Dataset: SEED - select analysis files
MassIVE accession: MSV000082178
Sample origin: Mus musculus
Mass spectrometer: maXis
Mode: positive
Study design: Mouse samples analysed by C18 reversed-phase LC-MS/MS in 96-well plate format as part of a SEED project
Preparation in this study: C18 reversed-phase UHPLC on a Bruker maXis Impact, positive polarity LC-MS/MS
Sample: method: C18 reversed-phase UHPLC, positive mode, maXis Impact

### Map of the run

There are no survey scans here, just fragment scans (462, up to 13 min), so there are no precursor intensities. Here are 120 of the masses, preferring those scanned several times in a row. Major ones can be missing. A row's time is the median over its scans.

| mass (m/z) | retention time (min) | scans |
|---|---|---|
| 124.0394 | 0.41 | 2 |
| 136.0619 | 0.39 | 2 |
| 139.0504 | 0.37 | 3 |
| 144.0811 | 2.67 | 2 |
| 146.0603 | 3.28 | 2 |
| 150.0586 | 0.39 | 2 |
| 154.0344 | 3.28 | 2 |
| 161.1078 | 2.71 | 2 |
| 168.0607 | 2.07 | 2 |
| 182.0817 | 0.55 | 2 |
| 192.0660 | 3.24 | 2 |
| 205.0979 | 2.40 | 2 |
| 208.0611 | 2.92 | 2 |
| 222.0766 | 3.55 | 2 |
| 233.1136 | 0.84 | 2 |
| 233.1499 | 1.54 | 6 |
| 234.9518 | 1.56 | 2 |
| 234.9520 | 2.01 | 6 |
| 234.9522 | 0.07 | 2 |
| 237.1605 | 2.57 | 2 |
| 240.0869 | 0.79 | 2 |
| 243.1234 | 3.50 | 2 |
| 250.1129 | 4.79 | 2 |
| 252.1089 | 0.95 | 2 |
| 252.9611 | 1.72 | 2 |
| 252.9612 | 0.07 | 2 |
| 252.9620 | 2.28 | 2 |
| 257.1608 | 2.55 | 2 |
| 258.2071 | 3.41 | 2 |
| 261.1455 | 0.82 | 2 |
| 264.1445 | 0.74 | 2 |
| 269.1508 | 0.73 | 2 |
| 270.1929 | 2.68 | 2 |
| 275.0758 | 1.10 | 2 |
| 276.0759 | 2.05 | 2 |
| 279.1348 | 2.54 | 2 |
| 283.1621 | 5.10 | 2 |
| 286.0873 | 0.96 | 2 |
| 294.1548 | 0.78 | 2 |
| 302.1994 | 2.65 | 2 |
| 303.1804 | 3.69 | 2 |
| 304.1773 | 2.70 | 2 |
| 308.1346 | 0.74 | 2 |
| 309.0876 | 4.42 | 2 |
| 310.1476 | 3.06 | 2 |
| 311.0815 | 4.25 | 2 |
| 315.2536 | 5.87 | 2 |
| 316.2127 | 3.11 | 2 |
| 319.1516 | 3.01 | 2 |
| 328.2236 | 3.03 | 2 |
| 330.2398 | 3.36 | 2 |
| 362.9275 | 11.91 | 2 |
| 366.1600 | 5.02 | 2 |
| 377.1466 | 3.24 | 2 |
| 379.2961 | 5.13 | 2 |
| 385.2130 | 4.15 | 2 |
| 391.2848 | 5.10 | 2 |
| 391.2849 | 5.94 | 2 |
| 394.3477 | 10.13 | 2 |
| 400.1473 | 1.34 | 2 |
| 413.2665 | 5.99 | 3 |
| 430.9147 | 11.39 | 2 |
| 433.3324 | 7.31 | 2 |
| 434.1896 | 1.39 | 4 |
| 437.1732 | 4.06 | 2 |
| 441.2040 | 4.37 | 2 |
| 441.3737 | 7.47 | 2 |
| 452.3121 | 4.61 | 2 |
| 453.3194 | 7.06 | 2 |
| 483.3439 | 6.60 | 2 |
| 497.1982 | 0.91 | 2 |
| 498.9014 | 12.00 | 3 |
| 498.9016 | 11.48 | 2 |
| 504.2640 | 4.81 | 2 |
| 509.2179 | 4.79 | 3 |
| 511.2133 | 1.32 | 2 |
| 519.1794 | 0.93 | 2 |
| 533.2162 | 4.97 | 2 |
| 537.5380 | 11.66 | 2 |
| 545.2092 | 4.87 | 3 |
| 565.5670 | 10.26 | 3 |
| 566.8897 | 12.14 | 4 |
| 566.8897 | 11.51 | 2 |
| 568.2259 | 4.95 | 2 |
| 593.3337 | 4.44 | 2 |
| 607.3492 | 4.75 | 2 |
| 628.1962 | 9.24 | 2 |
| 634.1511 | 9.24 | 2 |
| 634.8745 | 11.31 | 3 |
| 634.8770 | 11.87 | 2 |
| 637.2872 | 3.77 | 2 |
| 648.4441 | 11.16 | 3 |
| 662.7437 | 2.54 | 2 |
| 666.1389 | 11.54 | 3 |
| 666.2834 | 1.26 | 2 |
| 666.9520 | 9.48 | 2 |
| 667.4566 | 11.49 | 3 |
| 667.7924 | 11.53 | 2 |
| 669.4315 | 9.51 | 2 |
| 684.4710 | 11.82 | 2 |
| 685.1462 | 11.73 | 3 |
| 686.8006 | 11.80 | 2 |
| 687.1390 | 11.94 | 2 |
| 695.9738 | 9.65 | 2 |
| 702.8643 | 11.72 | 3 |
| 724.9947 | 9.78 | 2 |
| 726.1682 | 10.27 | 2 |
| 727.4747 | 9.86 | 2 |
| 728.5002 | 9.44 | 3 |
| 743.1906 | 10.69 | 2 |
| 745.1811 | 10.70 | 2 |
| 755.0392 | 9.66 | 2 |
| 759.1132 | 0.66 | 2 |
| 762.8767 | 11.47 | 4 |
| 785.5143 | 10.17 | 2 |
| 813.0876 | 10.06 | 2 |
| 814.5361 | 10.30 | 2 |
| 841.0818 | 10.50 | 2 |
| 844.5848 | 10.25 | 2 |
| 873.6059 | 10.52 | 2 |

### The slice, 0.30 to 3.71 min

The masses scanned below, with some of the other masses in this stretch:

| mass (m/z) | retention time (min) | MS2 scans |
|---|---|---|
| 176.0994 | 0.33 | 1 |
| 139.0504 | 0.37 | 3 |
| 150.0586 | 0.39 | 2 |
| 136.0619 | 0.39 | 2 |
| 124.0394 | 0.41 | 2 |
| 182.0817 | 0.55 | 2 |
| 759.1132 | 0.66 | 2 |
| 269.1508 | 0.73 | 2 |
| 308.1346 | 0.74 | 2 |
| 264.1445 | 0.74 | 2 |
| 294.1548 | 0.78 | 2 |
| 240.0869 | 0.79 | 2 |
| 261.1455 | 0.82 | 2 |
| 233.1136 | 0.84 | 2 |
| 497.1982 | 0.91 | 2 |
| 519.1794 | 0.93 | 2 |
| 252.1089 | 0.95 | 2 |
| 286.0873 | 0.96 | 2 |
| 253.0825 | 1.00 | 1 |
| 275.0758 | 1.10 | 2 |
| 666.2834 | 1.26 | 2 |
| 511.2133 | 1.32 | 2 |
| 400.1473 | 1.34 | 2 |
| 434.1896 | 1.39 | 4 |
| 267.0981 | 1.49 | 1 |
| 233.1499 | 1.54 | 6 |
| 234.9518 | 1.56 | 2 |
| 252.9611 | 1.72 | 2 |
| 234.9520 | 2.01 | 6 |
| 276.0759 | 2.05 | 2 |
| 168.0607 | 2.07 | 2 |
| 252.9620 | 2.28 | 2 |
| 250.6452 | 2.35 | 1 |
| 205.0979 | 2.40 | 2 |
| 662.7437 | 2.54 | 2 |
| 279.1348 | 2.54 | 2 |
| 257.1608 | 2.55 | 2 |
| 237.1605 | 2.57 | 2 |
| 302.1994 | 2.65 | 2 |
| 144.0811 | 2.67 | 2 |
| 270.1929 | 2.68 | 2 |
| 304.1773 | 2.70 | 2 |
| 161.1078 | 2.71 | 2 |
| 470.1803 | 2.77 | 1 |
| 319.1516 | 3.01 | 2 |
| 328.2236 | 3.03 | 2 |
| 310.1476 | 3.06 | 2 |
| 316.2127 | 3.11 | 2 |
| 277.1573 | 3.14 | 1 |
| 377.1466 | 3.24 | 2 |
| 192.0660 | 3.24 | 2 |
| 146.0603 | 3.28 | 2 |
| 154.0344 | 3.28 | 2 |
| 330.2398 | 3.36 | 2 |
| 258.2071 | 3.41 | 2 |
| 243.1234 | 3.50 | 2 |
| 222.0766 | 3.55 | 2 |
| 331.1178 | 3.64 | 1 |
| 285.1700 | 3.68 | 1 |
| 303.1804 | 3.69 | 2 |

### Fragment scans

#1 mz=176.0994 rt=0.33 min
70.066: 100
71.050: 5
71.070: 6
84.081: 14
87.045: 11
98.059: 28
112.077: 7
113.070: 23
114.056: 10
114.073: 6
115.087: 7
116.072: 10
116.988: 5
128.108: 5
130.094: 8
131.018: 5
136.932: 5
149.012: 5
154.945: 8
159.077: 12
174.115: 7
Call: Low-mass fragments fit 128.108 C7H14NO+, 115.087 C5H11N2O+. No formula scored well. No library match.

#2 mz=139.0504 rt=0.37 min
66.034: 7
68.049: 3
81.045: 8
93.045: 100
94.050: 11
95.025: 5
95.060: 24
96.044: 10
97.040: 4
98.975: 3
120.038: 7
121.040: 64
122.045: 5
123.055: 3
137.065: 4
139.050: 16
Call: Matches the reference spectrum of Urocanic acid. Formula C6H6N2O2, ion [M+H]+, structure O=C(O)C=Cc1c[nH]cn1. Isomers are not excluded.
Peak assignments:
139.050: precursor
121.040: C6H5N2O+ (loss of H2O)
97.040: C4H5N2O+ (loss of C2H2O)
95.060: C5H7N2+ (loss of CO2)
93.045: C5H5N2+ (loss of CH2O2)
66.034: C4H4N+ (loss of C2H3NO2)

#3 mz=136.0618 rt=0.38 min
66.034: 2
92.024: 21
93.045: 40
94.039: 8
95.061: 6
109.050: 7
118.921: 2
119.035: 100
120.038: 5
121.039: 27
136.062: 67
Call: Composition C5H6N5+; not identified further.
Peak assignments:
136.062: precursor
119.035: C5H3N4+ (loss of NH3)
109.050: C4H5N4+ (loss of HCN)
92.024: C4H2N3+ (loss of CH4N2)

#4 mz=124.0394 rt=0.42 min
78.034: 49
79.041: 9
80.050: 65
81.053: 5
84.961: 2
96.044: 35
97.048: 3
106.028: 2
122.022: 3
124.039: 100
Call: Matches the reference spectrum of nicotinic acid. Formula C6H5NO2, ion [M+H]+, structure O=C(O)c1cccnc1. Ambiguous: Isonicotinic acid (O=C(O)c1ccncc1) fits too.
Peak assignments:
124.039: precursor
106.028: C6H4NO+ (loss of H2O)
96.044: C5H6NO+ (loss of CO)
80.050: C5H6N+ (loss of CO2)
78.034: C5H4N+ (loss of CH2O2)

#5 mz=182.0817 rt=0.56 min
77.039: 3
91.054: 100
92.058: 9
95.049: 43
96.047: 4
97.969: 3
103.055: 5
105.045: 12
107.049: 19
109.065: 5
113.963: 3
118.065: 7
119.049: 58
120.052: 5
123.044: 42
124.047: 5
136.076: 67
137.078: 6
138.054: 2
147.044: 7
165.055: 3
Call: [M+H]+, C9H11NO3, NC(Cc1ccc(O)cc1)C(=O)O, Tyrosine [level 2].
Peak assignments:
165.055: C9H9O3+ (loss of NH3)
147.044: C9H7O2+ (loss of H2O + NH3)
136.076: C8H10NO+ tyrosine immonium
123.044: C7H7O2+ (loss of C2H5NO)
119.049: C8H7O+ (loss of CH5NO2)
118.065: C8H8N+ (loss of CH2O2 + H2O)
109.065: C7H9O+ (*Cc1ccc(O)cc1)
107.049: C7H7O+ hydroxybenzyl
103.055: C8H7+ (loss of CH5NO3)
95.049: C6H7O+ (*c1ccc(O)cc1)
91.054: C7H7+ benzyl/tropylium
77.039: C6H5+ phenyl

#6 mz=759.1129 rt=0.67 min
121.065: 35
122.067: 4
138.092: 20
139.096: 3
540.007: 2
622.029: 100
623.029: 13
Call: Low-mass fragments fit 138.092 C8H12NO+, 121.065 C8H9O+. No formula scored well. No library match.

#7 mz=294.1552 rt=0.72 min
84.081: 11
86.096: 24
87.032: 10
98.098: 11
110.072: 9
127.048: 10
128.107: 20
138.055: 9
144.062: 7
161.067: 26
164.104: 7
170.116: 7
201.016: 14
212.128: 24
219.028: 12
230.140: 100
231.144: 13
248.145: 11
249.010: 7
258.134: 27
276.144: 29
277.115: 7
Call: Composition C12H24NO7+; not identified further.
Peak assignments:
276.144: C12H22NO6+ (loss of H2O)
258.134: C12H20NO5+ (loss of 2 H2O)
230.140: C11H20NO4+ (loss of CH2O2 + H2O)
212.128: C11H18NO3+
138.055: C7H8NO2+
128.107: C7H14NO+
86.096: C5H12N+
84.081: C5H10N+

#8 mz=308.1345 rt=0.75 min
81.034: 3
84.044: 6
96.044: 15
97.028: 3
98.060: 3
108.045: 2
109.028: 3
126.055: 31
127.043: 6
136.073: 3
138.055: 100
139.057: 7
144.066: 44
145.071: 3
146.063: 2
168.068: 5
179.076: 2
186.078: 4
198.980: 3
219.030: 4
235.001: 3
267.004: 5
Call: Likely formula C12H21NO8 ([M+H]+, ion C12H22NO8+).
Peak assignments:
144.066: C6H10NO3+
138.055: C7H8NO2+
126.055: C6H8NO2+
96.044: C5H6NO+
84.044: C4H6NO+
Possible structures for C12H21NO8 [M+H]+ (probability):
COC1OC(CO)C(O)C(OC(C)C(=O)O)C1NC(C)=O: 0.47
none of these: 0.53

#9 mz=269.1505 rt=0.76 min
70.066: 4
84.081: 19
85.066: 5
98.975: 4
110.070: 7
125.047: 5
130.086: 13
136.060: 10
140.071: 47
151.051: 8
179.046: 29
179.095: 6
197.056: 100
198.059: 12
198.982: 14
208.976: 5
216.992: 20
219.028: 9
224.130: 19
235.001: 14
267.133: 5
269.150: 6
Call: Mass differences fit CH3NO to 224.130. Low-mass fragments fit 140.071 C7H10NO2+, 84.081 C5H10N+. Commonly read as 84.081 (lysine or pipecolate immonium), though other structures fit. Ranked ion formulas (unconfirmed): C13H21N2O4+, score 0.26. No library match.

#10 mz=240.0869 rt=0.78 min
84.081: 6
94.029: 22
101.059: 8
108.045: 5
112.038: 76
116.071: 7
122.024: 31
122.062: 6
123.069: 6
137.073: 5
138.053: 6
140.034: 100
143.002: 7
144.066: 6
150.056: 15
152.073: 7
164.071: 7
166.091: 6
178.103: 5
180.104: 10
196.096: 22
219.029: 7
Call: Likely formula C11H13NO5 ([M+H]+, ion C11H14NO5+).
Peak assignments:
196.096: C10H14NO3+ (loss of CO2)
164.071: C9H10NO2+ (loss of C2H4O3)
150.056: C8H8NO2+ (loss of C3H6O3)
144.066: C6H10NO3+ (loss of C5H4O2)
140.034: C6H6NO3+
122.024: C6H4NO2+
116.071: C5H10NO2+
108.045: C6H6NO+
101.059: C5H9O2+
94.029: C5H4NO+
84.081: C5H10N+

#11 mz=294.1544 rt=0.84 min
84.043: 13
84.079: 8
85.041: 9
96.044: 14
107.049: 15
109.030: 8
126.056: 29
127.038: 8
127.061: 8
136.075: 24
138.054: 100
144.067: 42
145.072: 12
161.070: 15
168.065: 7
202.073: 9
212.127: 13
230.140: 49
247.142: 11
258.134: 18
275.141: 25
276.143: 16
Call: Composition C12H24NO7+; not identified further. This scan alone may not settle the call.
Peak assignments:
276.143: C12H22NO6+ (loss of H2O)
258.134: C12H20NO5+ (loss of 2 H2O)
230.140: C11H20NO4+ (loss of CH2O2 + H2O)
144.067: C6H10NO3+
138.054: C7H8NO2+
136.075: C8H10NO+
127.038: C6H7O3+
126.056: C6H8NO2+
107.049: C7H7O+
96.044: C5H6NO+

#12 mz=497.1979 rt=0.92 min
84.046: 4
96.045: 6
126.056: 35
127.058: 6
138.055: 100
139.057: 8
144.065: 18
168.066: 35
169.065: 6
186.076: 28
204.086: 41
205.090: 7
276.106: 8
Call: C19H32N2O13, seen as [M+H]+. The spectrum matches (NAG)(NAM)-None, CC(=O)NC1C(OC2C(CO)OC(O)C(NC(C)=O)C2OC(C)C(=O)O)OC(CO)C(O)C1O (MSI level 2). Isomers are not excluded.
Peak assignments:
204.086: C8H14NO5+ HexNAc oxonium
186.076: C8H12NO4+
168.066: C8H10NO3+
144.065: C6H10NO3+
138.055: C7H8NO2+
126.056: C6H8NO2+

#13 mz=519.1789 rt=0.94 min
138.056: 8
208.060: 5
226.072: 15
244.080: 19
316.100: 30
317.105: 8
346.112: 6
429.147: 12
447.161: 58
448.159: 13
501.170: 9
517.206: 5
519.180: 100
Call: Elutes with scan 12, and the two masses fit one molecule, C19H32N2O13, as [M+H]+ there and [M+Na]+ here. Likely (NAG)(NAM)-None, CC(=O)NC1C(OC2C(CO)OC(O)C(NC(C)=O)C2OC(C)C(=O)O)OC(CO)C(O)C1O (C19H32N2O13, [M+Na]+).
Peak assignments:
519.180: precursor
501.170: C19H30N2NaO12+ (loss of H2O)
448.159: C19H28O12+•
447.161: C18H27N2O11+
429.147: C16H26N2NaO10+ (loss of C3H6O3)
346.112: C12H21NNaO9+
316.100: C11H19NNaO8+
244.080: C8H15NNaO6+
226.072: C10H12NO5+
208.060: C10H10NO4+
138.056: C7H8NO2+
Possible structures for C19H32N2O13 [M+Na]+ (probability):
(NAG)(NAM)-None, CC(=O)NC1C(OC2C(CO)OC(O)C(NC(C)=O)C2OC(C)C(=O)O)OC(CO)C(O)C1O: 0.73
CC(=O)NC(C=O)C(OC(C)C(=O)O)C(OC1OC(CO)C(O)C(O)C1NC(C)=O)C(O)CO: 0.10
beta-MurNAc-(1->4)-GlcpNAc, CC(=O)NC1C(O)OC(CO)C(OC2OC(CO)C(O)C(OC(C)C(=O)O)C2NC(C)=O)C1O: 0.03
none of these: 0.14

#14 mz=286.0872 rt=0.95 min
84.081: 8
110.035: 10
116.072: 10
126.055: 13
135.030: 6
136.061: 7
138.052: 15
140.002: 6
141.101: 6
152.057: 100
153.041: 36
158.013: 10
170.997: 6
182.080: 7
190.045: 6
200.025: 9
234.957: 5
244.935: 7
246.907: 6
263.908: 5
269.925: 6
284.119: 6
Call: Low-mass fragments fit 126.055 C6H8NO2+, 110.035 C4H4N3O+, 84.081 C5H10N+. No formula scored well. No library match.

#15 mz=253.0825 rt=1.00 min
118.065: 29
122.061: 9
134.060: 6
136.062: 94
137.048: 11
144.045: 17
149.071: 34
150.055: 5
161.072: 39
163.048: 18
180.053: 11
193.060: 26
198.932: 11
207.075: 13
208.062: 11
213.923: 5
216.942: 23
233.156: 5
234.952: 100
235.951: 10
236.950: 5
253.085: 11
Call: Mass differences fit CH3NO to 208.062. Low-mass fragments fit 136.062 C5H6N5+, 118.065 C8H8N+. Commonly read as 136.062 (protonated adenine), though other structures fit. No formula scored well. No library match.

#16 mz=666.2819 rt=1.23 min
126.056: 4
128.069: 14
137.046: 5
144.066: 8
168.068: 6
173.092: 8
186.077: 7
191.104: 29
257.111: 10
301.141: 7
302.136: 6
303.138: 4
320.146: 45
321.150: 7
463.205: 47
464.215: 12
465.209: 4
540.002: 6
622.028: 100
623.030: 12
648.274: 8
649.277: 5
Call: Likely formula C26H43N5O15 ([M+H]+, ion C26H44N5O15+).
Peak assignments:
648.274: C26H42N5O14+ (loss of H2O)
464.215: C23H32N2O8+•
463.205: C18H31N4O10+
320.146: C12H22N3O7+
303.138: C21H19O2+
301.141: C13H21N2O6+
191.104: C7H15N2O4+
186.077: C9H8N5+
173.092: C7H13N2O3+
144.066: C6H10NO3+
137.046: C5H5N4O+
126.056: C6H8NO2+
Possible structures for C26H43N5O15 [M+H]+ (probability):
CC(=O)NC1C(O)OC(CO)C(O)C1OC(C)C(=O)NC(C)C(=O)NC(CCC(=O)NC(CCCC(N)C(=O)O)C(=O)O)C(=O)O: 0.46
CC(=O)NC(C=O)C(OC(C)C(=O)NC(C)C(=O)NC(CCC(=O)NC(CCCC(N)C(=O)O)C(=O)O)C(=O)O)C(O)C(O)CO: 0.14
CC(=O)NC1C(O)OC(CO)C(OC(C)C(=O)NC(C)C(=O)NC(CCC(=O)NC(CCCC(N)C(=O)O)C(=O)O)C(=O)O)C1O: 0.04
CC(=O)NC1C(O)OC(CO)C(O)C1OC(C)C(=O)NC(C)C(=O)NC(CCC(=O)O)C(=O)NC(CCCC(N)C(=O)O)C(=O)O: 0.04
none of these: 0.32

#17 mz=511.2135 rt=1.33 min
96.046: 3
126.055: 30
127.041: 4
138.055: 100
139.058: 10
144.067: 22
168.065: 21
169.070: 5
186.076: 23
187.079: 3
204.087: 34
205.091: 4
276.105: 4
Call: Composition C20H35N2O13+; not identified further.
Peak assignments:
204.087: C8H14NO5+
186.076: C8H12NO4+
168.065: C8H10NO3+
144.067: C6H10NO3+
138.055: C7H8NO2+
126.055: C6H8NO2+

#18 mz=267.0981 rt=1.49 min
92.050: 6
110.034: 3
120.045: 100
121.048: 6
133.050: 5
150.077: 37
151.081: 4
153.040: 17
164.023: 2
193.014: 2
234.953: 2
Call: [M+H]+ of C12H14N2O5; best candidate, uncertain: Aminobenzoyl-glutamate, Nc1ccc(C(=O)NC(CCC(=O)O)C(=O)O)cc1. Likely class: Carboxylic acids and derivatives.
Peak assignments:
133.050: C5H9O4+
120.045: C7H6NO+
92.050: C6H6N+
Possible structures for C12H14N2O5 [M+H]+ (probability):
Aminobenzoyl-glutamate, Nc1ccc(C(=O)NC(CCC(=O)O)C(=O)O)cc1: 0.62
none of these: 0.38

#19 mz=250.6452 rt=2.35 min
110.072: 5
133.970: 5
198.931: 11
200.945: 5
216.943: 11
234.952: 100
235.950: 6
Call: Reads as inorganic or metal-containing ion.

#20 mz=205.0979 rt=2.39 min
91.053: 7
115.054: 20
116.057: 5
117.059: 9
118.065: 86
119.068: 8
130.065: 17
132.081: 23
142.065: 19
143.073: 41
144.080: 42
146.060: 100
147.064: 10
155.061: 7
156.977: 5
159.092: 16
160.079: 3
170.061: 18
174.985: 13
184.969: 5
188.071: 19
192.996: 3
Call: Tryptophan, C11H12N2O2, [M+H]+, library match (level 2). SMILES NC(Cc1c[nH]c2ccccc12)C(=O)O.
Peak assignments:
188.071: C11H10NO2+ (loss of NH3)
170.061: C11H8NO+ (loss of H2O + NH3)
159.092: C10H11N2+ tryptophan immonium
146.060: C9H8NO+ (loss of C2H5NO)
144.080: C10H10N+ (loss of CH3NO2)
143.073: C10H9N+•
142.065: C10H8N+ (loss of CH5NO2)
132.081: C9H10N+ (*Cc1c[nH]c2ccccc12)
130.065: C9H8N+ indolylmethyl (quinolinium)
118.065: C8H8N+ (*c1c[nH]c2ccccc12)
115.054: C9H7+ (loss of C2H6N2O2)

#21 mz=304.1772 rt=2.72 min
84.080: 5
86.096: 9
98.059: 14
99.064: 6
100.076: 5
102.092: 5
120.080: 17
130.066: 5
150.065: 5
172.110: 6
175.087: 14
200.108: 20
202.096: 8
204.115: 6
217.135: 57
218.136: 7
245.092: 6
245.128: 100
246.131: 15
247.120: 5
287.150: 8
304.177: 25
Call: Likely formula C15H21N5O2 ([M+H]+, ion C15H22N5O2+).
Peak assignments:
304.177: precursor
287.150: C15H19N4O2+ (loss of NH3)
247.120: C12H15N4O2+ (loss of C3H7N)
245.128: C14H17N2O2+ (loss of CH5N3)
217.135: C13H17N2O+ (loss of C2H5N3O)
175.087: C10H11N2O+
120.080: C8H10N+
102.092: C5H12NO+
100.076: C5H10NO+
86.096: C5H12N+
84.080: C5H10N+
Possible structures for C15H21N5O2 [M+H]+ (probability):
N=C(N)NCCCC1NC(=O)C(Cc2ccccc2)NC1=O: 0.60
none of these: 0.40

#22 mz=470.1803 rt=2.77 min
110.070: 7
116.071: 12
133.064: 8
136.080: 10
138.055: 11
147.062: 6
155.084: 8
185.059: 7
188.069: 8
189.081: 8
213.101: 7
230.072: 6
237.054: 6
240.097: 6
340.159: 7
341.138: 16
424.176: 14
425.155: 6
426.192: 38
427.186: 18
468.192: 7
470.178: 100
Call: Mass differences fit CH2O2 to 424.176, C5H7NO3 to 341.138. Low-mass fragments fit 116.071 C5H10NO2+. No formula scored well. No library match.

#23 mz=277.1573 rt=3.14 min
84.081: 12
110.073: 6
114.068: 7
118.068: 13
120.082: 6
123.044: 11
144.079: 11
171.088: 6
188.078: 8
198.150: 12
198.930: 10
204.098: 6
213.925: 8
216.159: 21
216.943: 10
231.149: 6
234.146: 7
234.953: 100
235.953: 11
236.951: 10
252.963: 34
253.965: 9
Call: Low-mass fragments fit 84.081 C5H10N+. No formula scored well. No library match.

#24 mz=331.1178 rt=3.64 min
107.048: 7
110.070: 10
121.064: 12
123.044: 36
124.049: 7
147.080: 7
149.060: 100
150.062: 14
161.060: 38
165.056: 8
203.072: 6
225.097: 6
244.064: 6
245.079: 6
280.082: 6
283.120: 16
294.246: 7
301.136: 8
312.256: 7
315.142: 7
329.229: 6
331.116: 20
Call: Likely formula C18H18O6 ([M+H]+, ion C18H19O6+).
Peak assignments:
331.116: precursor
161.060: C10H9O2+
149.060: C9H9O2+
123.044: C7H7O2+
121.064: C8H9O+

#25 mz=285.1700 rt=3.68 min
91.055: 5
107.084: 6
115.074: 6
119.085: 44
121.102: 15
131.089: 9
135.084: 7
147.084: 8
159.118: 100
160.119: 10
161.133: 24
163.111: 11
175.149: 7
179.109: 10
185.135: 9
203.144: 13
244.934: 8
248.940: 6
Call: Tentative composition C15H25O5+. This ion alone may not settle the call.
Peak assignments:
175.149: C13H19+
161.133: C12H17+
159.118: C12H15+
121.102: C9H13+
119.085: C9H11+
91.055: C7H7+

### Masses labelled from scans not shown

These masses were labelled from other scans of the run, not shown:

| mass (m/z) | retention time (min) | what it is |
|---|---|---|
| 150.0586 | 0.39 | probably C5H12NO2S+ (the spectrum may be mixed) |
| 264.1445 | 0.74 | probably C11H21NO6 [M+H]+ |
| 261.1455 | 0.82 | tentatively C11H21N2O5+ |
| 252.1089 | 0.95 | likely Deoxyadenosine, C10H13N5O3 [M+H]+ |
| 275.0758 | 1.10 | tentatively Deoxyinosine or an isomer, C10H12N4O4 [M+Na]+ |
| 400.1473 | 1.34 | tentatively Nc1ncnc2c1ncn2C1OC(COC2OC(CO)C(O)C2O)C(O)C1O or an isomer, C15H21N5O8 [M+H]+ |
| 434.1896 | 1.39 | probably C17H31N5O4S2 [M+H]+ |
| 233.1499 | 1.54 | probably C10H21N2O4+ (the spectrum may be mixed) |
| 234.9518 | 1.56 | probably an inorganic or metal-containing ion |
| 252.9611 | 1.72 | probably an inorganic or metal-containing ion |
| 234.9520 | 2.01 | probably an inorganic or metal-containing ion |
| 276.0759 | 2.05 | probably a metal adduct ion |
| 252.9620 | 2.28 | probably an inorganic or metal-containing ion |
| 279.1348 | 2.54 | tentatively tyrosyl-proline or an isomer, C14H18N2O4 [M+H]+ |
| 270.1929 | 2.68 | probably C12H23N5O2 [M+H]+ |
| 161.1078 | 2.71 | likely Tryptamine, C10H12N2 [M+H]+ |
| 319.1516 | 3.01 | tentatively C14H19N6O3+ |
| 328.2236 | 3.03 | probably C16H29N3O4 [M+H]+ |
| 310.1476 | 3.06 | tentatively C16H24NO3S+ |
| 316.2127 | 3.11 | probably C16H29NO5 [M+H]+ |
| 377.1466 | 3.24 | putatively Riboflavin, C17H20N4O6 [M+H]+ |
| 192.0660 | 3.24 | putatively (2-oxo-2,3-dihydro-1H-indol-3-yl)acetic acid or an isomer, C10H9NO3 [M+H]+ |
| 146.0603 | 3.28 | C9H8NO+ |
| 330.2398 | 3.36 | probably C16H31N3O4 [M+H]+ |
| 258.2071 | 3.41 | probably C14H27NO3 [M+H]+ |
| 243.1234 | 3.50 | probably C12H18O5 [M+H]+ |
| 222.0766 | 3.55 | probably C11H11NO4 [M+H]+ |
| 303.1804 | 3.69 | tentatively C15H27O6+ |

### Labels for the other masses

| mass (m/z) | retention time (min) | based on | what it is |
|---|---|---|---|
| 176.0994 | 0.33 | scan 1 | unlabelled |
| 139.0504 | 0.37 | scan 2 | putatively Urocanic acid, C6H6N2O2 [M+H]+ |
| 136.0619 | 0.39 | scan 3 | C5H6N5+ |
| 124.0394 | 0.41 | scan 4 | putatively nicotinic acid or an isomer, C6H5NO2 [M+H]+ |
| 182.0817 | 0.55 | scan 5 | putatively Tyrosine, C9H11NO3 [M+H]+ |
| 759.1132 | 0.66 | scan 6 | unlabelled |
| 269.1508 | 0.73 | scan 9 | unlabelled |
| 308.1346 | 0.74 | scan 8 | probably C12H21NO8 [M+H]+ |
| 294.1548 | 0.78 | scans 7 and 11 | C12H24NO7+ |
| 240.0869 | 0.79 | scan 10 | probably C11H13NO5 [M+H]+ |
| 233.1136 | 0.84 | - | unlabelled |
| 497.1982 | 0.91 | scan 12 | putatively (NAG)(NAM)-None, C19H32N2O13 [M+H]+ |
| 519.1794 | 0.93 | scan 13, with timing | probably [M+Na]+ of the molecule that gives 497.1982 (putatively (NAG)(NAM)-None) |
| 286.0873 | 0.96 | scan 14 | unlabelled |
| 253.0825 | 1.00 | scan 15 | unlabelled |
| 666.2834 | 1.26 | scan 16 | probably C26H43N5O15 [M+H]+ |
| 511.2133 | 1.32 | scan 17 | C20H35N2O13+ |
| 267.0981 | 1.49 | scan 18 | tentatively Aminobenzoyl-glutamate, C12H14N2O5 [M+H]+ |
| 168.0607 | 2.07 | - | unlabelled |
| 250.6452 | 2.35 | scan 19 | probably an inorganic or metal-containing ion |
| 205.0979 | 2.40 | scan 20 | putatively Tryptophan, C11H12N2O2 [M+H]+ |
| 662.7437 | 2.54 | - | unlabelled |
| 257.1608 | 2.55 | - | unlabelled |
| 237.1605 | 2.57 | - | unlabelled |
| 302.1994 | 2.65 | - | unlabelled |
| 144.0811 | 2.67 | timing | probably [M+H-NH3]+ of the molecule that gives 161.1078 (likely Tryptamine) |
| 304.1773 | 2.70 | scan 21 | probably C15H21N5O2 [M+H]+ |
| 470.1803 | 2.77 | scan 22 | unlabelled |
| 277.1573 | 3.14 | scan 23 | unlabelled |
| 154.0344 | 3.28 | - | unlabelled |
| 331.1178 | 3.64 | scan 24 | probably C18H18O6 [M+H]+ |
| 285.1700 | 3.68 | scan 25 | tentatively C15H25O5+ |

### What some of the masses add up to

- At 0.91 min, 2 masses probably come from one molecule, putatively (NAG)(NAM)-None (C19H32N2O13): 497.1982 [M+H]+ and 519.1794 [M+Na]+.
- At 2.71 min, 2 masses probably come from one molecule, likely Tryptamine (C10H12N2): 161.1078 [M+H]+ and 144.0811 [M+H-NH3]+.